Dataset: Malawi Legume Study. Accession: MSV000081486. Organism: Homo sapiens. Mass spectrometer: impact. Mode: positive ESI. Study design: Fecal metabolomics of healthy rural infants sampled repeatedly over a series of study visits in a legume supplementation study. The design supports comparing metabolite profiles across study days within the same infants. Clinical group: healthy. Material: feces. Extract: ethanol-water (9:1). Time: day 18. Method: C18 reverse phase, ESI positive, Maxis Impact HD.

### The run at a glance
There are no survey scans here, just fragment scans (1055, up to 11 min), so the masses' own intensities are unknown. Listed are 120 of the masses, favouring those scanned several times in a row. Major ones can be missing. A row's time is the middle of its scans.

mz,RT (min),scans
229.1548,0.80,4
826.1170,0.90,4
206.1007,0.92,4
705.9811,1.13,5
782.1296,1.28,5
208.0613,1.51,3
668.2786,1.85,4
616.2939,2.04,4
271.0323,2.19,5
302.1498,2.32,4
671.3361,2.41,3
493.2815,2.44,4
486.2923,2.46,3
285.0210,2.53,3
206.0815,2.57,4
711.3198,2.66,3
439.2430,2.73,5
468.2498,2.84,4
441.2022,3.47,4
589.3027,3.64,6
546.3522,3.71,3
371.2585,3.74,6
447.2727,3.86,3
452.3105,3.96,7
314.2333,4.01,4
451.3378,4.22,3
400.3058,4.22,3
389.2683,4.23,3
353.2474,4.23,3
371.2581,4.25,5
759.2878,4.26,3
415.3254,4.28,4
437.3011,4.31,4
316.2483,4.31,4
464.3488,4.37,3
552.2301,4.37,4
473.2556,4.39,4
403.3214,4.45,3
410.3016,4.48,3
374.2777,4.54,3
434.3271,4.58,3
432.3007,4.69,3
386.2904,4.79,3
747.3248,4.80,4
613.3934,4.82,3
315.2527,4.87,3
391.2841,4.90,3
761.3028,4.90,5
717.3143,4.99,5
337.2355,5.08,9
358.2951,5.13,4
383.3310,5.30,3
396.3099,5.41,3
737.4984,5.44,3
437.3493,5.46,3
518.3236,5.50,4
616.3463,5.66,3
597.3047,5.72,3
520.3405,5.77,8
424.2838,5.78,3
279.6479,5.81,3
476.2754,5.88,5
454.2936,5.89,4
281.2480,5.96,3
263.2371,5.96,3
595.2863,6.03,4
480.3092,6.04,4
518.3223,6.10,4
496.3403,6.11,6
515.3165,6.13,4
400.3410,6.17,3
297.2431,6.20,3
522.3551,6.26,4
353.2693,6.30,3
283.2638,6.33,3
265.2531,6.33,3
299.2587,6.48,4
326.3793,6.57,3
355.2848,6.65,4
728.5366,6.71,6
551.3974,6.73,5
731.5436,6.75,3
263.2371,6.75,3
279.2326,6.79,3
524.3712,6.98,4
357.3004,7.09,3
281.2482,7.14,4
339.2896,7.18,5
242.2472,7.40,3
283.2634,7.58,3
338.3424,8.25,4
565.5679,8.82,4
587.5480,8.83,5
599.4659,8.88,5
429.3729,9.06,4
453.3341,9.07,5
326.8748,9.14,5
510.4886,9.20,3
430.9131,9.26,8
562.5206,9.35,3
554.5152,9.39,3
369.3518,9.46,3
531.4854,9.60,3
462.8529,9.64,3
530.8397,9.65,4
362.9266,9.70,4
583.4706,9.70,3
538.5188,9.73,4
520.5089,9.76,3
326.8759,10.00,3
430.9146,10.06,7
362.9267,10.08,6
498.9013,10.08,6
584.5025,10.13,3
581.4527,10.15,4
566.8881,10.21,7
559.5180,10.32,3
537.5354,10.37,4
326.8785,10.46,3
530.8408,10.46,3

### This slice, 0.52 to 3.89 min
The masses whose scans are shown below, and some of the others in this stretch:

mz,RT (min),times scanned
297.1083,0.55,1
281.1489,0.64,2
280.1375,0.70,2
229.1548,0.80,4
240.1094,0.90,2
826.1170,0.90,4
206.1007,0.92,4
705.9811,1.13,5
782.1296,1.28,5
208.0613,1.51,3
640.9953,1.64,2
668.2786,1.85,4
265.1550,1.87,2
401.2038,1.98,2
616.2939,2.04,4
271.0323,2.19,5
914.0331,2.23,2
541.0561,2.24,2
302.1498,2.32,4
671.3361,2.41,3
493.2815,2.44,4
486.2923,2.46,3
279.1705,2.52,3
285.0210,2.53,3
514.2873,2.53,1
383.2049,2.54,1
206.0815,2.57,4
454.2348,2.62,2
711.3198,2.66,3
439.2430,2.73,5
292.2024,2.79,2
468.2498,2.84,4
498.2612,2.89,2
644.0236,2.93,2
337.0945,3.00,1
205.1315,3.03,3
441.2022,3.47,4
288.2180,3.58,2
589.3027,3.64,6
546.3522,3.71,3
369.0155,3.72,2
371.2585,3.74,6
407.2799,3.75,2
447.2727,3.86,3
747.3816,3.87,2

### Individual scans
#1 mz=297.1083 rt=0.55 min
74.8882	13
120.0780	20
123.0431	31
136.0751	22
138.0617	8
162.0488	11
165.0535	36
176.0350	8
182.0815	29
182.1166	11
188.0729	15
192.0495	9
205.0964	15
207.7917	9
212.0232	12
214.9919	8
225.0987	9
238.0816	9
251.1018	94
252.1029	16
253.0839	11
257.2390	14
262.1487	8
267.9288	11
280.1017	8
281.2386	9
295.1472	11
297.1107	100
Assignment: Losses from the precursor: CH2O2 to 251.1018. No confident formula. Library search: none.

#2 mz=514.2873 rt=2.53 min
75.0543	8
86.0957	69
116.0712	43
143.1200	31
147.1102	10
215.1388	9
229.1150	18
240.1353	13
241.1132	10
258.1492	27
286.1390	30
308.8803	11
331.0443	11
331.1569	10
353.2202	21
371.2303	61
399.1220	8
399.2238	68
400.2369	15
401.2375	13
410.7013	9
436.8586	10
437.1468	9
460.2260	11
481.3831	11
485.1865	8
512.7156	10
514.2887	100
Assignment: Ion formula probably C23H40N5O8+.
Peaks: 75.0543 C2H7N2O+; 86.0957 C5H12N+; 116.0712 C5H10NO2+; 215.1388 C10H19N2O3+; 240.1353 C13H20O4+•; 241.1132 C6H17N4O6+; 258.1492 C16H20NO2+; 286.1390 C12H20N3O5+; 399.2238 C18H31N4O6+; 401.2375 C18H33N4O6+; 514.2887 C23H40N5O8+ (precursor)

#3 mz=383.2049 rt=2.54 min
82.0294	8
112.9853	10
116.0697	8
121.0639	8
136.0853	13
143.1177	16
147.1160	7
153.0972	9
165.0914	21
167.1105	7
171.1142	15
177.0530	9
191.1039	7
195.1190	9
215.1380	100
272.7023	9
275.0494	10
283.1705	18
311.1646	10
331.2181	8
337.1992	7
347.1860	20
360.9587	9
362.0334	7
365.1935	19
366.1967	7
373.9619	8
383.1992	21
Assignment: Ion formula probably C20H31O7+. A better scan would help confirm this. Much of the strong signal is not assigned to this ion.

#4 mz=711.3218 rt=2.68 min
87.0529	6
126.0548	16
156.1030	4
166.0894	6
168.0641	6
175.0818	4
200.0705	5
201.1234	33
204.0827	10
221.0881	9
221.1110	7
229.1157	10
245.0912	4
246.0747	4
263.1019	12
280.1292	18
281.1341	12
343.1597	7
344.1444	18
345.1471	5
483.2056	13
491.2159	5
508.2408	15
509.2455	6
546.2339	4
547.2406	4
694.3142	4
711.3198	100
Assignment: Likely formula C31H46N6O13 ([M+H]+, ion C31H47N6O13+). A better scan would help confirm this.
Peaks: 126.0548 C6H8NO2+; 168.0641 C6H8N4O2+•; 175.0818 C5H11N4O3+; 200.0705 C12H10NO2+; 201.1234 C9H17N2O3+; 221.0881 C6H13N4O5+; 229.1157 C8H15N5O3+•; 245.0912 C13H13N2O3+; 263.1019 C13H15N2O4+; 280.1292 C13H18N3O4+; 344.1444 C14H22N3O7+; 491.2159 C28H31N2O6+; 694.3142 C31H46N6O12+•; 711.3198 C31H47N6O13+ (precursor)

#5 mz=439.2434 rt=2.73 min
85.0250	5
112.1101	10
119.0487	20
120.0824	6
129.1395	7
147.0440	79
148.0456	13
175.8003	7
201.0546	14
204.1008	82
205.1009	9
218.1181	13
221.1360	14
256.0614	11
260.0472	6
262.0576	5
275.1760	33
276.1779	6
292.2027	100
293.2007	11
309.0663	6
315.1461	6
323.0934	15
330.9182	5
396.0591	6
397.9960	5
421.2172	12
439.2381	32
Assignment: Formula candidates: C22H35N2O7+ 0.10. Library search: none.

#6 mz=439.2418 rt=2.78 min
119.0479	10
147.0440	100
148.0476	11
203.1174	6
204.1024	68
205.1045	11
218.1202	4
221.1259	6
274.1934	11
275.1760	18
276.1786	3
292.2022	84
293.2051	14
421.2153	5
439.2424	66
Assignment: [M+H]+ of C25H31N3O4; probably Dicoumaroyl Spermidine, O=C(C=Cc1ccc(O)cc1)NCCCCNCCCNC(=O)C=Cc1ccc(O)cc1 or a near isomer. The selected precursor is its M+1 isotope peak.

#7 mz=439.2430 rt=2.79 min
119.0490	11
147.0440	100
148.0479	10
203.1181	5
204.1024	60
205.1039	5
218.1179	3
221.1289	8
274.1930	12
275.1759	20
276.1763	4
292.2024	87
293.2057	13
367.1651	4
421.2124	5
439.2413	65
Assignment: [M+H]+ of C25H31N3O4; best candidate, uncertain: Dicoumaroyl Spermidine, O=C(C=Cc1ccc(O)cc1)NCCCCNCCCNC(=O)C=Cc1ccc(O)cc1. The selected precursor is its M+1 isotope peak.

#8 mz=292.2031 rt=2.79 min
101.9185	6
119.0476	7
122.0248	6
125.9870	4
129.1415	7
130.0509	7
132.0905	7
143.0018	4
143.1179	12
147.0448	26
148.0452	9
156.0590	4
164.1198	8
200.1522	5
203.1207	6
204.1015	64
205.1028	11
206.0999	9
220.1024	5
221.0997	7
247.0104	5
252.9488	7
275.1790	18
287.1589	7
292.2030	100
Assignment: Ion formula probably C16H26N3O2+.

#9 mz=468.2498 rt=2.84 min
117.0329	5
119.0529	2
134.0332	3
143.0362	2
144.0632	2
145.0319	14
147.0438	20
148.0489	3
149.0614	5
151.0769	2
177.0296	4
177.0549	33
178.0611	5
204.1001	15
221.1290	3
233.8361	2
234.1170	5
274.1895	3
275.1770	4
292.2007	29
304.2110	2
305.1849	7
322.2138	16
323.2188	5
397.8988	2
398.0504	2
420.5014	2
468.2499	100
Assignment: Tentatively COc1cc(C=CC(=O)N(CCCCN)CCCNC(=O)C=Cc2ccc(O)cc2)ccc1O or a related isomer (C26H33N3O5, [M+H]+).
Peaks: 117.0329 C8H5O+; 147.0438 C9H7O2+; 177.0296 C8H5N2O3+; 177.0549 C10H9O3+; 221.1290 C12H17N2O2+; 292.2007 C16H26N3O2+; 305.1849 C17H25N2O3+; 322.2138 C19H30O4+•; 468.2499 C26H34N3O5+ (precursor)
Structure candidates for C26H33N3O5 [M+H]+, most likely first: COc1cc(C=CC(=O)N(CCCCN)CCCNC(=O)C=Cc2ccc(O)cc2)ccc1O: 0.23; COc1cc(C=CC(=O)NCCCCNCCCNC(=O)C=Cc2ccc(O)cc2)ccc1O: 0.08; COc1cc(C=CC(=O)NCCCCN(CCCN)C(=O)C=Cc2ccc(O)cc2)ccc1O: 0.03; other: 0.66

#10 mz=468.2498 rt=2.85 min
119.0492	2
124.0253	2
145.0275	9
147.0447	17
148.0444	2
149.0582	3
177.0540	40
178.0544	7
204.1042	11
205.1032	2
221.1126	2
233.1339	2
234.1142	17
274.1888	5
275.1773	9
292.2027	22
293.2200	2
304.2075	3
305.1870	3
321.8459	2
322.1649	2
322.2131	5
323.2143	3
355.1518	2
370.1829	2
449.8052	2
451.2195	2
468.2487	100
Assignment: Tentatively COc1cc(C=CC(=O)NCCCCNCCCNC(=O)C=Cc2ccc(O)cc2)ccc1O or a related isomer (C26H33N3O5, [M+H]+).
Peaks: 119.0492 C8H7O+; 145.0275 C9H5O2+; 147.0447 C9H7O2+; 177.0540 C10H9O3+; 221.1126 C8H17N2O5+; 234.1142 C16H14N2+•; 292.2027 C18H28O3+•; 322.1649 C17H24NO5+; 468.2487 C26H34N3O5+ (precursor)
Structure candidates for C26H33N3O5 [M+H]+, most likely first: COc1cc(C=CC(=O)NCCCCNCCCNC(=O)C=Cc2ccc(O)cc2)ccc1O: 0.06; COc1cc(C=CC(=O)NCCCNCCCCNC(=O)C=Cc2ccc(O)cc2)ccc1O: 0.05; COc1cc(C=CC(=O)N(CCCCN)CCCNC(=O)C=Cc2ccc(O)cc2)ccc1O: 0.04; COc1cc(C=CC(=O)N(CCCN)CCCCNC(=O)C=Cc2ccc(O)cc2)ccc1O: 0.04; COc1cc(C=CC(=O)NCCCN(CCCCN)C(=O)C=Cc2ccc(O)cc2)ccc1O: 0.03; other: 0.78

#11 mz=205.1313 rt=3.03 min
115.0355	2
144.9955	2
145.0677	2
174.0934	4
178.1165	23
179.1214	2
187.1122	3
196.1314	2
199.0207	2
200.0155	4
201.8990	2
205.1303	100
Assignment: Ion formula C10H18N2NaO+; adduct and structure open. A better scan would help confirm this.

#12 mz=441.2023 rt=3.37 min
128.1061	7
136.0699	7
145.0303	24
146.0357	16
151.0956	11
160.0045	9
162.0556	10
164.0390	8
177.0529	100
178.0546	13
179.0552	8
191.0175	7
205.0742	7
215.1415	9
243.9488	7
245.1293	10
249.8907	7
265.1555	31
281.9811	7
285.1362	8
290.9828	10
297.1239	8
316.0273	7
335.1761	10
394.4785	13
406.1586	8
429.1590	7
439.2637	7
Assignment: Ion formula C24H29N2O6+; adduct and structure open.

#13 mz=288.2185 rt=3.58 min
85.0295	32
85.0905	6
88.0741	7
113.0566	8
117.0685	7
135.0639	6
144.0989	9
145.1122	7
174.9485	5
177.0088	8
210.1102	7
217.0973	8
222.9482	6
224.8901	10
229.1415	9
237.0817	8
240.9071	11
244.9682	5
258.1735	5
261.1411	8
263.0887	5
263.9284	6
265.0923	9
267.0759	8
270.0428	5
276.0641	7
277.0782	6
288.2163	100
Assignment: Ion formula C15H30NO4+; adduct and structure open. A better scan would help confirm this.

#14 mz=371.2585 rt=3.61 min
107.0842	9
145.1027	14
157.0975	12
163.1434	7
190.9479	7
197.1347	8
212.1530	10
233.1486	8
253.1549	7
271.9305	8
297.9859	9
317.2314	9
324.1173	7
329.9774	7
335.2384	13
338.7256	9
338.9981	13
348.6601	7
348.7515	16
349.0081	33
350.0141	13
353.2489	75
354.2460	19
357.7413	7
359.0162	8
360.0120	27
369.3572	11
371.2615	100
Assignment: Fragments with one fitting formula: 163.1434 C7H19N2O2+, 157.0975 C7H13N2O2+. No confident formula. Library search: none.

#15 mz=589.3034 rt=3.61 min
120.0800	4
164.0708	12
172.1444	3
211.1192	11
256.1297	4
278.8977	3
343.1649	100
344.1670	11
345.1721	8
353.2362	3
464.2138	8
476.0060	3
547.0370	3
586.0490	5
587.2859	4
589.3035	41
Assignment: [M+H]+ of C33H40N4O6; best candidate, uncertain: C=CC1=C(C)C(CC2=NC(=Cc3[nH]c(CC4NC(=O)C(C)=C4CC)c(C)c3CCC(=O)O)C(CCC(=O)O)=C2C)NC1=O.
Peaks: 164.0708 C9H10NO2+; 211.1192 C9H15N4O2+; 256.1297 C11H18N3O4+; 343.1649 C19H23N2O4+; 589.3035 C33H41N4O6+ (precursor)
Structure candidates for C33H40N4O6 [M+H]+, most likely first: C=CC1=C(C)C(CC2=NC(=Cc3[nH]c(CC4NC(=O)C(C)=C4CC)c(C)c3CCC(=O)O)C(CCC(=O)O)=C2C)NC1=O: 0.50; C=CC1=C(C)C(=O)NC1CC1=NC(=Cc2[nH]c(CC3NC(=O)C(CC)=C3C)c(C)c2CCC(=O)O)C(CCC(=O)O)=C1C: 0.06; other: 0.44

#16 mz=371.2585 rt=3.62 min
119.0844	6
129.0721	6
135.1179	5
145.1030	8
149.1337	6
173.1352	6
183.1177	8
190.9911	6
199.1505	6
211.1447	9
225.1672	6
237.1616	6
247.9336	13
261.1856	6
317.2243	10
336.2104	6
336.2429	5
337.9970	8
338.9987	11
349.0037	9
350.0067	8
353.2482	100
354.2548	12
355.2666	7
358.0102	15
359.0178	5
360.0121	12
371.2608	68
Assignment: Formula candidates: C24H35O3+ 0.57. Assuming C24H35O3+: fragment formulas: 353.2482 C24H33O2+, 119.0844 C9H11+. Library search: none.

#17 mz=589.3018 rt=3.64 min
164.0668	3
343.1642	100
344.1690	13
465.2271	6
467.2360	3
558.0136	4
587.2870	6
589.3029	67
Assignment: [M+H]+ of C33H40N4O6; best candidate, uncertain: C=CC1=C(C)C(CC2=NC(=Cc3[nH]c(CC4NC(=O)C(C)=C4CC)c(C)c3CCC(=O)O)C(CCC(=O)O)=C2C)NC1=O.
Peaks: 343.1642 C19H23N2O4+; 465.2271 C28H33O6+; 589.3029 C33H41N4O6+ (precursor)
Structure candidates for C33H40N4O6 [M+H]+, most likely first: C=CC1=C(C)C(CC2=NC(=Cc3[nH]c(CC4NC(=O)C(C)=C4CC)c(C)c3CCC(=O)O)C(CCC(=O)O)=C2C)NC1=O: 0.54; other: 0.46

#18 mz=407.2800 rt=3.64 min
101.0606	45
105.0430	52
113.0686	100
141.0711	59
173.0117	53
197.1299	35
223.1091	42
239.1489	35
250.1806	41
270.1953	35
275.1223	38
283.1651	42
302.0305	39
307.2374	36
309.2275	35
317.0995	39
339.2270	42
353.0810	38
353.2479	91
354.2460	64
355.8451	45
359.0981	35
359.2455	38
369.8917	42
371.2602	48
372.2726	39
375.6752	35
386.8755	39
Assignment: Ion formula C24H39O5+; adduct and structure open. A better scan would help confirm this. Much of the strong signal is not assigned to this ion.

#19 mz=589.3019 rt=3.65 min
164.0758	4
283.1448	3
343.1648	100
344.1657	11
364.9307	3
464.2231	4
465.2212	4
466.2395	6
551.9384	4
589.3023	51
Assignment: [M+H]+ of C33H40N4O6; best candidate, uncertain: C=CC1=C(C)C(CC2=NC(=Cc3[nH]c(CC4NC(=O)C(C)=C4CC)c(C)c3CCC(=O)O)C(CCC(=O)O)=C2C)NC1=O. Class: Tetrapyrroles and derivatives. A better scan would help confirm this.
Peaks: 343.1648 C19H23N2O4+; 464.2231 C31H30NO3+; 589.3023 C33H41N4O6+ (precursor)
Structure candidates for C33H40N4O6 [M+H]+, most likely first: C=CC1=C(C)C(CC2=NC(=Cc3[nH]c(CC4NC(=O)C(C)=C4CC)c(C)c3CCC(=O)O)C(CCC(=O)O)=C2C)NC1=O: 0.54; other: 0.46

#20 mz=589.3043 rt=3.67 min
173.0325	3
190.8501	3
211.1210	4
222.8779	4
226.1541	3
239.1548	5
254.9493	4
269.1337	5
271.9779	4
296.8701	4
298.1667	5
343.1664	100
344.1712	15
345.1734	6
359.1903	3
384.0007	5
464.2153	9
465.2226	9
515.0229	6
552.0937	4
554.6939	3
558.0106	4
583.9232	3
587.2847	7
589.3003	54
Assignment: [M+H]+ of C33H40N4O6; best candidate, uncertain: C=CC1=C(C)C(CC2=NC(=Cc3[nH]c(CC4NC(=O)C(C)=C4CC)c(C)c3CCC(=O)O)C(CCC(=O)O)=C2C)NC1=O.
Peaks: 239.1548 C16H19N2+; 343.1664 C22H21N3O+•; 589.3003 C33H41N4O6+ (precursor)
Structure candidates for C33H40N4O6 [M+H]+, most likely first: C=CC1=C(C)C(CC2=NC(=Cc3[nH]c(CC4NC(=O)C(C)=C4CC)c(C)c3CCC(=O)O)C(CCC(=O)O)=C2C)NC1=O: 0.54; other: 0.46

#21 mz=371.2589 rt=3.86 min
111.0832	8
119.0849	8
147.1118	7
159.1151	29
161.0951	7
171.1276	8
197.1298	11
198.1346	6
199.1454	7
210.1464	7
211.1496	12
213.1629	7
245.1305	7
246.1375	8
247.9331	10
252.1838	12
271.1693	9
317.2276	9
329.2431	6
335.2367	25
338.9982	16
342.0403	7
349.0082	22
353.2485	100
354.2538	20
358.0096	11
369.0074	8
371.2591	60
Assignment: Ion formula C24H35O3+; adduct and structure open.

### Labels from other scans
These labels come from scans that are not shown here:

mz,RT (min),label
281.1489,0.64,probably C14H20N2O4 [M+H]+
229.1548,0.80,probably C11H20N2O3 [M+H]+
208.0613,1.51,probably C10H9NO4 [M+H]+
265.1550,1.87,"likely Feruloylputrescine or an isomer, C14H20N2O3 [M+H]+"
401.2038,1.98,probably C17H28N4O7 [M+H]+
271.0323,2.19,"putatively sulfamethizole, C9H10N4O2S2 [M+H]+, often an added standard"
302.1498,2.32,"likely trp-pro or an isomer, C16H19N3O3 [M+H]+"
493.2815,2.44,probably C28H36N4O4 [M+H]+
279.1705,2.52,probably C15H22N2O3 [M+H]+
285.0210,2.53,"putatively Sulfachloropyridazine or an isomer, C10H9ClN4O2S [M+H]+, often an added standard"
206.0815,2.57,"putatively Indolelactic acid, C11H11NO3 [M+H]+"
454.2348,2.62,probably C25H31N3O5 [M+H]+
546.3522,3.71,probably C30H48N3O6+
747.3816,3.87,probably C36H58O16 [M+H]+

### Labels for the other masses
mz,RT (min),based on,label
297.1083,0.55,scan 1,unknown
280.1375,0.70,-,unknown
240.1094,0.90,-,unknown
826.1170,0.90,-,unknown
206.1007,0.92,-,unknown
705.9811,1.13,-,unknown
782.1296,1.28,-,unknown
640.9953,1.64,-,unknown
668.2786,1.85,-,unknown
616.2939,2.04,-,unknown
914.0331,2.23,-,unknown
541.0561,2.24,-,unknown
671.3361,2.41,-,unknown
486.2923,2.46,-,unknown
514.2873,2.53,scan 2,tentatively C23H40N5O8+
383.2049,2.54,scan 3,tentatively C20H31O7+ (the spectrum may be mixed)
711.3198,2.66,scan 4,probably C31H46N6O13 [M+H]+
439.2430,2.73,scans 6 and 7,perhaps an isotope peak of C25H32N3O4+
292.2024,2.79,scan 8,tentatively C16H26N3O2+
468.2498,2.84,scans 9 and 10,"tentatively COc1cc(C=CC(=O)N(CCCCN)CCCNC(=O)C=Cc2ccc(O)cc2)ccc1O or an isomer, C26H33N3O5 [M+H]+"
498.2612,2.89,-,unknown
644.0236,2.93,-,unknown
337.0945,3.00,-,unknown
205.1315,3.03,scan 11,probably C10H18N2NaO+
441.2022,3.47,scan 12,probably C24H29N2O6+
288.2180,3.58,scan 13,probably C15H30NO4+
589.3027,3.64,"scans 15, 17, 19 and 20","tentatively C=CC1=C(C)C(CC2=NC(=Cc3[nH]c(CC4NC(=O)C(C)=C4CC)c(C)c3CCC(=O)O)C(CCC(=O)O)=C2C)NC1=O, C33H40N4O6 [M+H]+"
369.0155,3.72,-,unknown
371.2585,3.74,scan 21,probably C24H35O3+
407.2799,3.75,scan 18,probably C24H39O5+ (the spectrum may be mixed)
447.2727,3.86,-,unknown